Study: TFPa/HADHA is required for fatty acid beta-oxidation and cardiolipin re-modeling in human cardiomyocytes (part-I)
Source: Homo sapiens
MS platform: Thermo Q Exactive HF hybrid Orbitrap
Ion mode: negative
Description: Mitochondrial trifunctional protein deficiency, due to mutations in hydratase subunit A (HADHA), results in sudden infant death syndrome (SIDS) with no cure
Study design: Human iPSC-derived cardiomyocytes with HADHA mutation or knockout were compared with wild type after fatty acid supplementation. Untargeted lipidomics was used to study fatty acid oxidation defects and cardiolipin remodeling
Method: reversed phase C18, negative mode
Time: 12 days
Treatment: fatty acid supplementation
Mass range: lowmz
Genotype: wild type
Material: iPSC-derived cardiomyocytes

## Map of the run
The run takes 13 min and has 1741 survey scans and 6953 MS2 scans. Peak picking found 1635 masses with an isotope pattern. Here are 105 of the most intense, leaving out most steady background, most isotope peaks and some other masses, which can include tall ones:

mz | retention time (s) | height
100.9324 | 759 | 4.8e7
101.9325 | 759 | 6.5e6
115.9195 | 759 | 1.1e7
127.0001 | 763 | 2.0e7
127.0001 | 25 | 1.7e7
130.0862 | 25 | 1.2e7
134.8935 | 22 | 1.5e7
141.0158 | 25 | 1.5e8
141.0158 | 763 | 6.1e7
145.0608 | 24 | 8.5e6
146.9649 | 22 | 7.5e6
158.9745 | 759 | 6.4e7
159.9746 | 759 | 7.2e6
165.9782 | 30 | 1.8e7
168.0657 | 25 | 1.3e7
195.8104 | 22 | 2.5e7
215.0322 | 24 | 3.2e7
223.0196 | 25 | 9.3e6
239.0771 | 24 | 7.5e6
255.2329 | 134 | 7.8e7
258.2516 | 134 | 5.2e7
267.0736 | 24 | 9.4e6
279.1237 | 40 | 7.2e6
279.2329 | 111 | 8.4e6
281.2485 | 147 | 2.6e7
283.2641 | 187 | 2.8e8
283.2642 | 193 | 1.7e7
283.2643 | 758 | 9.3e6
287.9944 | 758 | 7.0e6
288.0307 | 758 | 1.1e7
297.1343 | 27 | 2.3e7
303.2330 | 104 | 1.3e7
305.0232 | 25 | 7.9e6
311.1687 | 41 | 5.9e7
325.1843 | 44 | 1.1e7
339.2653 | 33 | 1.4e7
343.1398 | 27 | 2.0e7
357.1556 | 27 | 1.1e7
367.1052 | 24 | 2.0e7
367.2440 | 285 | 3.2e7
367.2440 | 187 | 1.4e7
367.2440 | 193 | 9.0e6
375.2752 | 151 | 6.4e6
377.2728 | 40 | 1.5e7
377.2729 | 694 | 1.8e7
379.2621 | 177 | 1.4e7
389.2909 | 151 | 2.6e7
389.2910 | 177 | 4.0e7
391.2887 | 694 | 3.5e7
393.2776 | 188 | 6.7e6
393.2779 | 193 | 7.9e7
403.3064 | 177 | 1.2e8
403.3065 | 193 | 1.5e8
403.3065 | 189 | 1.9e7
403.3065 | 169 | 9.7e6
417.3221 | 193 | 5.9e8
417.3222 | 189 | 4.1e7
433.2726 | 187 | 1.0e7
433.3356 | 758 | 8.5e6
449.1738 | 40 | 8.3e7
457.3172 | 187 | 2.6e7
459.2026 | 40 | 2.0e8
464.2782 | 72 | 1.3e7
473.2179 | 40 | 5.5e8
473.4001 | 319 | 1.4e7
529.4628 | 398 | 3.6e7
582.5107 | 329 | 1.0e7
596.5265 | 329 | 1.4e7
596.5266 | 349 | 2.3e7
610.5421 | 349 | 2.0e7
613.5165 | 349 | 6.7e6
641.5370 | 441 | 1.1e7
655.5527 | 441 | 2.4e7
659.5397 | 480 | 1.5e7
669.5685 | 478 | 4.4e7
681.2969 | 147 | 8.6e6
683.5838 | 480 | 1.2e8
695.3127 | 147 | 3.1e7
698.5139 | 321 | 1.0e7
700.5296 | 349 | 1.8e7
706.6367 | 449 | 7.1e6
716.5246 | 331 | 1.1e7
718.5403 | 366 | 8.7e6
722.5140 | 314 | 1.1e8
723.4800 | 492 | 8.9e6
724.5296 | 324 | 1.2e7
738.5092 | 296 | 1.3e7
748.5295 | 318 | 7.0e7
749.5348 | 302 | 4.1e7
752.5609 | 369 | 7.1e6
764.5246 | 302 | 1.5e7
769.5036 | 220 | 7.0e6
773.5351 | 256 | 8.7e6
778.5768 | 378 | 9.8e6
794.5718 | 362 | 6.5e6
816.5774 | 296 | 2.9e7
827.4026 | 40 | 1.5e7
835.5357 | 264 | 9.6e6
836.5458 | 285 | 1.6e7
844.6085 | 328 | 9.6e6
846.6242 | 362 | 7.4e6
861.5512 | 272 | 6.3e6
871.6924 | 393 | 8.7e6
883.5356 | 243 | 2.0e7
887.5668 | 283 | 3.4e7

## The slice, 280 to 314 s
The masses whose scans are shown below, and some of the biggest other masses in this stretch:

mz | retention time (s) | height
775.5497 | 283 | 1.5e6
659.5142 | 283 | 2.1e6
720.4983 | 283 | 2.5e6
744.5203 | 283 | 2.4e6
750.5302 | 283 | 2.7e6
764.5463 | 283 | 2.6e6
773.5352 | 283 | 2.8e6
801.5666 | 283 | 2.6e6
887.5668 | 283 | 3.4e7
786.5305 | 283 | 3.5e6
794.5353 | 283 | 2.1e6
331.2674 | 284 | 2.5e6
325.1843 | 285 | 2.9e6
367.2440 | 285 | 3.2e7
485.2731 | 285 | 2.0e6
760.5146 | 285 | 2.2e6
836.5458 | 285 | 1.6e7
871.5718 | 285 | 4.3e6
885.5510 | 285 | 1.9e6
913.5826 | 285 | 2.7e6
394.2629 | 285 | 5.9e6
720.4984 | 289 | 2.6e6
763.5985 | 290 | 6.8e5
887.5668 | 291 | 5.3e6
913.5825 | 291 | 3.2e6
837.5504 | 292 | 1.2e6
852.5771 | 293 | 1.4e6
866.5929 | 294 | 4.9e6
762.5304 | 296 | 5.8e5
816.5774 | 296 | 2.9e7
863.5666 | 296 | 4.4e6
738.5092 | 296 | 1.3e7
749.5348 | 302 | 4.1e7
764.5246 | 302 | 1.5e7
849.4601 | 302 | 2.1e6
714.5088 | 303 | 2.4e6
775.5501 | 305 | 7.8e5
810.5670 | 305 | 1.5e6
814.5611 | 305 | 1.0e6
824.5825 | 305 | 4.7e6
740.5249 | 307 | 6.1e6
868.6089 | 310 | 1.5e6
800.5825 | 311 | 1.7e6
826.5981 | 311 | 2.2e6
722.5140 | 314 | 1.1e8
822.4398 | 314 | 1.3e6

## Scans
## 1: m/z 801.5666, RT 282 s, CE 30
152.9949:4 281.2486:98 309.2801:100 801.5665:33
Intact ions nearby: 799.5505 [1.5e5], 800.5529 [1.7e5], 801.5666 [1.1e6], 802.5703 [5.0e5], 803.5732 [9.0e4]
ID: C44H82O10P-; most likely C44H83O10P as [M-H]-. No structure assigned. Estimated probability 0.97. Class: Glycerophospholipids.
Peak assignments:
  281.2486 C18H33O2-
  309.2801 C20H37O2-
  801.5665 C44H82O10P- precursor

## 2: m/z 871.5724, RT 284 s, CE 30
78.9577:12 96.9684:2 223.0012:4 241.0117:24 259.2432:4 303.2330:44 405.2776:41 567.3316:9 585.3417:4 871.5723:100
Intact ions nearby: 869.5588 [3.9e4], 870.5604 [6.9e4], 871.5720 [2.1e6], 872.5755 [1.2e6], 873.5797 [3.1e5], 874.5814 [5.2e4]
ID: Ion formula C47H84O12P-; adduct and structure open. Estimated probability 1.00. Class: Glycerophospholipids.
Peak assignments:
  223.0012 C6H8O7P-
  241.0117 C6H10O8P-
  259.2432 C19H31-
  303.2330 C20H31O2-
  405.2776 C21H42O5P-
  567.3316 C27H52O10P-
  585.3417 C27H54O11P-
  871.5723 C47H84O12P- precursor

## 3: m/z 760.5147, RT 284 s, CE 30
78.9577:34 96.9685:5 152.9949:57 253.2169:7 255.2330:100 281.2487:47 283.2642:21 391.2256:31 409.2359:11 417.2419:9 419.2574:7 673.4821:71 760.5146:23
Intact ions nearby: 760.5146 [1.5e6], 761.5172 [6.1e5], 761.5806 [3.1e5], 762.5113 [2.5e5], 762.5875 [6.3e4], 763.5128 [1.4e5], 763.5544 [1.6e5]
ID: Fragments are those of a phosphatidylserine. Mass fits PS 16:0_18:1, C40H76NO10P, as [M-H]-.
Peak assignments:
  152.9949 C3H6O5P-
  253.2169 C16H29O2-
  255.2330 C16H31O2-
  281.2487 C18H33O2-
  283.2642 C18H35O2-
  391.2256 C19H36O6P-
  409.2359 C19H38O7P-
  417.2419 C21H38O6P-
  419.2574 C21H40O6P-
  673.4821 C37H70O8P- loss of C3H5NO2
  760.5146 C40H75NO10P- precursor

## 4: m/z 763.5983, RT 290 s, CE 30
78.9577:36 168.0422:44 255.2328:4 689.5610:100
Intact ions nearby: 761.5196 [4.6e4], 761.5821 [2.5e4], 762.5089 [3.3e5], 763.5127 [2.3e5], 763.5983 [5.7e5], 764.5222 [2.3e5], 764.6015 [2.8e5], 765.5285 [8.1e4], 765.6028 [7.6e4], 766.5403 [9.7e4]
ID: Ion formula C41H84N2O8P-; adduct and structure open. Estimated probability 1.00. Class: Sphingolipids.
Peak assignments:
  168.0422 C4H11NO4P-
  689.5610 C38H78N2O6P- loss of C3H6O2

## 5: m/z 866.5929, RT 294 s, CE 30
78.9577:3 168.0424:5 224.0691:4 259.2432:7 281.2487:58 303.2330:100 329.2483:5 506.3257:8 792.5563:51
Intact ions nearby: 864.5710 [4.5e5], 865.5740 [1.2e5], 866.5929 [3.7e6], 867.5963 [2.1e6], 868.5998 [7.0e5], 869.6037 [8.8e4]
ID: PC 18:1_20:4, C46H82NO8P, [M+CH3COO]-; phosphatidylcholine by its class-specific fragments. Chain lengths come from the fragments; sn-positions and double-bond positions are open.
Peak assignments:
  168.0424 C4H11NO4P-
  224.0691 C7H15NO5P-
  259.2432 C19H31-
  281.2487 C18H33O2-
  303.2330 C20H31O2-
  329.2483 C22H33O2-
  506.3257 C25H49NO7P-
  792.5563 C45H79NO8P- loss of C3H6O2

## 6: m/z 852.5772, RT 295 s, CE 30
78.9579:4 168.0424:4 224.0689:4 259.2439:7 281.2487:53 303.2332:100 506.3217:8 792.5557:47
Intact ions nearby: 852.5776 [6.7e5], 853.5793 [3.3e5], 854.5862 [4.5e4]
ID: Elutes with scan 5, and the two masses fit one molecule, C46H82NO8P, as [M+CH3COO]- there and [M+HCOO]- here. Lipid: PC 18:1_20:4 (C46H82NO8P, [M+HCOO]-).
Peak assignments:
  224.0689 C7H15NO5P-
  259.2439 C19H31-
  281.2487 C18H33O2-
  303.2332 C20H31O2-
  792.5557 C45H79NO8P- loss of C2H4O2

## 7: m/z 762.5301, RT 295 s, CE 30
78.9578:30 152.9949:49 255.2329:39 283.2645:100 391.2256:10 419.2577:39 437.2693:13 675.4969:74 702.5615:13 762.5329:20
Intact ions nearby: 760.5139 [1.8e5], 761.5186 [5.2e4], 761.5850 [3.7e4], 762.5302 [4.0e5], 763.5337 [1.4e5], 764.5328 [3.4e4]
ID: phosphatidylserine; PS 16:0_18:0; C40H78NO10P; [M-H]-.
Peak assignments:
  152.9949 C3H6O5P-
  255.2329 C16H31O2-
  283.2645 C18H35O2-
  391.2256 C19H36O6P-
  419.2577 C21H40O6P-
  675.4969 C37H72O8P- loss of C3H5NO2
  762.5329 C40H77NO10P- precursor

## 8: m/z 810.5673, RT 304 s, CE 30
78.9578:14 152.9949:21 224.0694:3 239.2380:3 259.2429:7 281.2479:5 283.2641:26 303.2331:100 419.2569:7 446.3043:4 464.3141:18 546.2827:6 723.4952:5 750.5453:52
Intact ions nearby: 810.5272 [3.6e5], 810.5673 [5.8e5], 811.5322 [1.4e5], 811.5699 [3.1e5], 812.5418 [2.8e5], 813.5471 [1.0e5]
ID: C45H81NO9P-; most likely C44H80NO7P as [M+HCOO]-. No structure assigned. Estimated probability 0.97.
Peak assignments:
  152.9949 C3H6O5P-
  259.2429 C19H31-
  281.2479 C18H33O2-
  283.2641 C18H35O2-
  303.2331 C20H31O2-
  419.2569 C21H40O6P-
  446.3043 C23H45NO5P-
  464.3141 C23H47NO6P-
  546.2827 C26H45NO9P-
  723.4952 C41H72O8P- loss of C4H9NO
  750.5453 C43H77NO7P- loss of C2H4O2

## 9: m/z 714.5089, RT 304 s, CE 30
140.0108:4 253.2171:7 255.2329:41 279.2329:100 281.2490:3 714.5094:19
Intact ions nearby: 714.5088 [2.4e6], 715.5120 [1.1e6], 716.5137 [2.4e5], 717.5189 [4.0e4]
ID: [M-H]- of PE 16:0_18:2, C39H74NO8P (rule-based lipid annotation).
Peak assignments:
  253.2171 C16H29O2-
  255.2329 C16H31O2-
  279.2329 C18H31O2-
  714.5094 C39H73NO8P- precursor

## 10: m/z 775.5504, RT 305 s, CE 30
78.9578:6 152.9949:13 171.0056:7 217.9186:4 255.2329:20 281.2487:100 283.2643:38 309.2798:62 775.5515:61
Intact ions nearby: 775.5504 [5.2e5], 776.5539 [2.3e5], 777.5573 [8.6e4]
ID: Lipid: PG 36:1 (C42H81O10P, [M-H]-).
Peak assignments:
  152.9949 C3H6O5P-
  171.0056 C3H8O6P-
  255.2329 C16H31O2-
  281.2487 C18H33O2-
  283.2643 C18H35O2-
  309.2798 C20H37O2-
  775.5515 C42H80O10P- precursor

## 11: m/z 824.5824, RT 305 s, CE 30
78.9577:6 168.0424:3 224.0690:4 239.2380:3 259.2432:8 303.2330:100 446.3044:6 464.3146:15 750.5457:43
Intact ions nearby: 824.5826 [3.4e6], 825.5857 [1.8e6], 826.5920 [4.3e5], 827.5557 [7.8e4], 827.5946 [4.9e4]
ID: Comes out with scan 8, and the two masses fit one molecule, C44H80NO7P, as [M+HCOO]- there and [M+CH3COO]- here. A weak lead: PC O-36:5, C44H80NO7P, [M+CH3COO]-. Estimated probability 0.57.
Peak assignments:
  259.2432 C19H31-
  303.2330 C20H31O2-
  446.3044 C23H45NO5P-
  464.3146 C23H47NO6P-
  750.5457 C43H77NO7P- loss of C3H6O2

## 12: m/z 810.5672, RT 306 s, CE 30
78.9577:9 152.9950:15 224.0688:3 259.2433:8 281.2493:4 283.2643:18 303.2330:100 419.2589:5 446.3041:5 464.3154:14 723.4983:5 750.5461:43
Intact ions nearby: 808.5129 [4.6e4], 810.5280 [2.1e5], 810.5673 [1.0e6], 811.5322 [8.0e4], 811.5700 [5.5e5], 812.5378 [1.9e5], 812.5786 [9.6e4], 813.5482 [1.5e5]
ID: Elutes with scan 11, and the two masses fit one molecule, C44H80NO7P, as [M+CH3COO]- there and [M+HCOO]- here. So this ion is probably C45H81NO9P-.
Peak assignments:
  152.9950 C3H6O5P-
  259.2433 C19H31-
  283.2643 C18H35O2-
  303.2330 C20H31O2-
  419.2589 C28H35O3-
  446.3041 C23H45NO5P-
  464.3154 C23H47NO6P-
  723.4983 C41H72O8P- loss of C4H9NO
  750.5461 C43H77NO7P- loss of C2H4O2

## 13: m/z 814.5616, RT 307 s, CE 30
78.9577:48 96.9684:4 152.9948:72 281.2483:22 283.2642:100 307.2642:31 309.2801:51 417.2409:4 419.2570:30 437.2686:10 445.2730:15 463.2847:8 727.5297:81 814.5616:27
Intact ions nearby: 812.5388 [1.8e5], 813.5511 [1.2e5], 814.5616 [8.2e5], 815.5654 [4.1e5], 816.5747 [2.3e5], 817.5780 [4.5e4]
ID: Level 3: PS 38:2 | C44H82NO10P | [M-H]-. Sum composition; the individual chains are not resolved.
Peak assignments:
  152.9948 C3H6O5P-
  281.2483 C18H33O2-
  283.2642 C18H35O2-
  307.2642 C20H35O2-
  309.2801 C20H37O2-
  417.2409 C21H38O6P-
  419.2570 C21H40O6P-
  437.2686 C28H37O4-
  445.2730 C23H42O6P-
  727.5297 C41H76O8P- loss of C3H5NO2
  814.5616 C44H81NO10P- precursor

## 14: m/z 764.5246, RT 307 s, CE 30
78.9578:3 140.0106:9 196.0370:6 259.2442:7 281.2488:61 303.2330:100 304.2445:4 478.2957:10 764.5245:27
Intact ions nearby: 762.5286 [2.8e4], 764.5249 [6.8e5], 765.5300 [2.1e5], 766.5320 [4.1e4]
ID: Lipid: PE 18:1_20:4 (C43H76NO8P, [M-H]-).
Peak assignments:
  281.2488 C18H33O2-
  303.2330 C20H31O2-
  764.5245 C43H75NO8P- precursor

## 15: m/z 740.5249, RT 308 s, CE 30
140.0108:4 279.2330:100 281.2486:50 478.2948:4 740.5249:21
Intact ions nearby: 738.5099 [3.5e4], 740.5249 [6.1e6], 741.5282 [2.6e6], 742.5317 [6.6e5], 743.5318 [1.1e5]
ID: PE 18:1_18:2, C41H76NO8P, [M-H]-; phosphatidylethanolamine by its class-specific fragments.
Peak assignments:
  279.2330 C18H31O2-
  281.2486 C18H33O2-
  740.5249 C41H75NO8P- precursor

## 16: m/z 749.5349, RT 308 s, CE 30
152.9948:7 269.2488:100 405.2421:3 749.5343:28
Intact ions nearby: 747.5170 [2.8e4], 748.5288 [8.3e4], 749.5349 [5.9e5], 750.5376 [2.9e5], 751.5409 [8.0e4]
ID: Fragments are those of a phosphatidylglycerol (or its isomer BMP). Mass fits PG 17:0_17:0, C40H79O10P, as [M-H]-.
Peak assignments:
  152.9948 C3H6O5P-
  269.2488 C17H33O2-
  749.5343 C40H78O10P- precursor

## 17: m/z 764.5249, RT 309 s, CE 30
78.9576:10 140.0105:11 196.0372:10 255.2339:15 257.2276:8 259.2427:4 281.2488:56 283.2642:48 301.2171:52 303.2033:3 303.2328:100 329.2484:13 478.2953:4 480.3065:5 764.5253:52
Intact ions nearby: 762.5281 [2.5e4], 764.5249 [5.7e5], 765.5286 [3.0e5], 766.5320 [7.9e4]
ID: phosphatidylethanolamine; PE 38:5; C43H76NO8P; [M-H]-.
Peak assignments:
  140.0105 C6H4O4-•
  196.0372 C5H11NO5P-
  257.2276 C19H29-
  259.2427 C19H31-
  281.2488 C18H33O2-
  283.2642 C18H35O2-
  301.2171 C20H29O2-
  303.2328 C20H31O2-
  329.2484 C22H33O2-
  764.5253 C43H75NO8P- precursor

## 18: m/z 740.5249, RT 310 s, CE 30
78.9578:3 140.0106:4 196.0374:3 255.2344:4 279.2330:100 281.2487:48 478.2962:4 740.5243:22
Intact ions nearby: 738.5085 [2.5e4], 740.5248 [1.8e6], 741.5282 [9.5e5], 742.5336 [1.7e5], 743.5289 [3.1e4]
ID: Lipid: PE 18:1_18:2 (C41H76NO8P, [M-H]-).
Peak assignments:
  279.2330 C18H31O2-
  281.2487 C18H33O2-
  740.5243 C41H75NO8P- precursor

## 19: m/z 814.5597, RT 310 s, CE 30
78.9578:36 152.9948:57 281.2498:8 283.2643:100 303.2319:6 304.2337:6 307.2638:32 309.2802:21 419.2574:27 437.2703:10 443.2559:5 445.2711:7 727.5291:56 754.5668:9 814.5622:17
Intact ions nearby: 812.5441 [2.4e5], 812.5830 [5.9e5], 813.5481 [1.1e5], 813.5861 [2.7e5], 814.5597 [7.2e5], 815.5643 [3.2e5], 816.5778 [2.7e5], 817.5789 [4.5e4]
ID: Lipid: PS 18:0_20:2 (C44H82NO10P, [M-H]-).
Peak assignments:
  152.9948 C3H6O5P-
  283.2643 C18H35O2-
  303.2319 C20H31O2-
  307.2638 C20H35O2-
  309.2802 C20H37O2-
  419.2574 C21H40O6P-
  437.2703 C28H37O4-
  443.2559 C23H40O6P-
  445.2711 C23H42O6P-
  727.5291 C41H76O8P- loss of C3H5NO2
  814.5622 C44H81NO10P- precursor

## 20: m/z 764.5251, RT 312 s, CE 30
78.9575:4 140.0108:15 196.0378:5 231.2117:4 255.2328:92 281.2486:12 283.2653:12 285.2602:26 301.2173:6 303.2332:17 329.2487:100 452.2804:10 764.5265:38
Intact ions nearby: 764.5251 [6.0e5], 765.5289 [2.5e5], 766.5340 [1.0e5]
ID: [M-H]- of PE 16:0_22:5, C43H76NO8P (rule-based lipid annotation).
Peak assignments:
  140.0108 C6H4O4-•
  196.0378 C5H11NO5P-
  231.2117 C17H27-
  255.2328 C16H31O2-
  281.2486 C18H33O2-
  301.2173 C20H29O2-
  303.2332 C20H31O2-
  329.2487 C22H33O2-
  764.5265 C43H75NO8P- precursor

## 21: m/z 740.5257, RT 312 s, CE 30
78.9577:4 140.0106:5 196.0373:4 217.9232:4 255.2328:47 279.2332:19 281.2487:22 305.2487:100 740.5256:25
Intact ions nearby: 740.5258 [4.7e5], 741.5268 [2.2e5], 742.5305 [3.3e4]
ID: Lipid: PE 36:3 (C41H76NO8P, [M-H]-). Sum composition; the individual chains are not resolved.
Peak assignments:
  196.0373 C5H11NO5P-
  255.2328 C16H31O2-
  279.2332 C18H31O2-
  281.2487 C18H33O2-
  305.2487 C20H33O2-
  740.5256 C41H75NO8P- precursor

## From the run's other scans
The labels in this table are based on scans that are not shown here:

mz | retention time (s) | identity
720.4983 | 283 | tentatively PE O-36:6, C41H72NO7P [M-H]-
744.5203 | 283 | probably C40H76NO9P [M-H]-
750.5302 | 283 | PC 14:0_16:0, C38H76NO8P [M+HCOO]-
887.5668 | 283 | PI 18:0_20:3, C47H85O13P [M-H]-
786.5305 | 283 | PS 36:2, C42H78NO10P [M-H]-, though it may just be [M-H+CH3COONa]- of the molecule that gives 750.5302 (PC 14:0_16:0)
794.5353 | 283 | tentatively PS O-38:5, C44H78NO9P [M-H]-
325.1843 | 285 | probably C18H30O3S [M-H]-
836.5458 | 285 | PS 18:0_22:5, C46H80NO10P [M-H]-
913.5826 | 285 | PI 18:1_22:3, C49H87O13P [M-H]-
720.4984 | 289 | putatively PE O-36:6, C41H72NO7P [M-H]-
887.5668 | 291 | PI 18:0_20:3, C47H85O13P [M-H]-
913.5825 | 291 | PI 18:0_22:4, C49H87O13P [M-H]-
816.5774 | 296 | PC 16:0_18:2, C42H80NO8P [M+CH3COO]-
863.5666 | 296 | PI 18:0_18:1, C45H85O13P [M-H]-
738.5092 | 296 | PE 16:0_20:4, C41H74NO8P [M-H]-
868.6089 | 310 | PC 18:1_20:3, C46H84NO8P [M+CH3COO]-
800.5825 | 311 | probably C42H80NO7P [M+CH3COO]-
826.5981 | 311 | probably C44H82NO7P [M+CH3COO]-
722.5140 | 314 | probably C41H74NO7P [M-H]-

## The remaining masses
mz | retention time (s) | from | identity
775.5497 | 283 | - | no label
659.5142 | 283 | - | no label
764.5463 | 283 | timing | probably [M+CH3COO]- of the molecule that gives 750.5302 (PC 14:0_16:0)
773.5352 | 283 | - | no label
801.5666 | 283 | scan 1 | probably C44H83O10P [M-H]-
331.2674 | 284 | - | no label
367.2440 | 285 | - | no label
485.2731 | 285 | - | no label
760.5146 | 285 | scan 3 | PS 16:0_18:1, C40H76NO10P [M-H]-
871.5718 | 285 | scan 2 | C47H84O12P-
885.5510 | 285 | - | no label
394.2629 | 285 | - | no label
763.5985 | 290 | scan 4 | C41H84N2O8P-
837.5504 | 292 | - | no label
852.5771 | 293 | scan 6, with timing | probably [M+HCOO]- of the molecule that gives 866.5929 (PC 18:1_20:4)
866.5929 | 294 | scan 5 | PC 18:1_20:4, C46H82NO8P [M+CH3COO]-
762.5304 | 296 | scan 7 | PS 16:0_18:0, C40H78NO10P [M-H]-
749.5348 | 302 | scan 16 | PG 17:0_17:0 or its isomer BMP, C40H79O10P [M-H]-
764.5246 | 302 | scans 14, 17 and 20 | PE 18:1_20:4, C43H76NO8P [M-H]-
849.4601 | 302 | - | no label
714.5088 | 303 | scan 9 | PE 16:0_18:2, C39H74NO8P [M-H]-
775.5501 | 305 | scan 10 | PG 36:1 or its isomer BMP, C42H81O10P [M-H]-
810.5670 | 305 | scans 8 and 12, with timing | probably [M+HCOO]- of the molecule that gives 824.5825 (tentatively PC O-36:5)
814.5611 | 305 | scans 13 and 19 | PS 38:2, C44H82NO10P [M-H]-
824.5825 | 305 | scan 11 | tentatively PC O-36:5, C44H80NO7P [M+CH3COO]-
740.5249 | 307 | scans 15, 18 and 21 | PE 18:1_18:2, C41H76NO8P [M-H]-
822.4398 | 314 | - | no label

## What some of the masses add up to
- At 283 s, 2 masses probably come from one molecule, PC 14:0_16:0 (C38H76NO8P): 750.5302 [M+HCOO]- and 764.5463 [M+CH3COO]-.
- At 294 s, 2 masses probably come from one molecule, PC 18:1_20:4 (C46H82NO8P): 866.5929 [M+CH3COO]- and 852.5771 [M+HCOO]-.
- At 305 s, 2 masses probably come from one molecule, tentatively PC O-36:5 (C44H80NO7P): 824.5825 [M+CH3COO]- and 810.5670 [M+HCOO]-.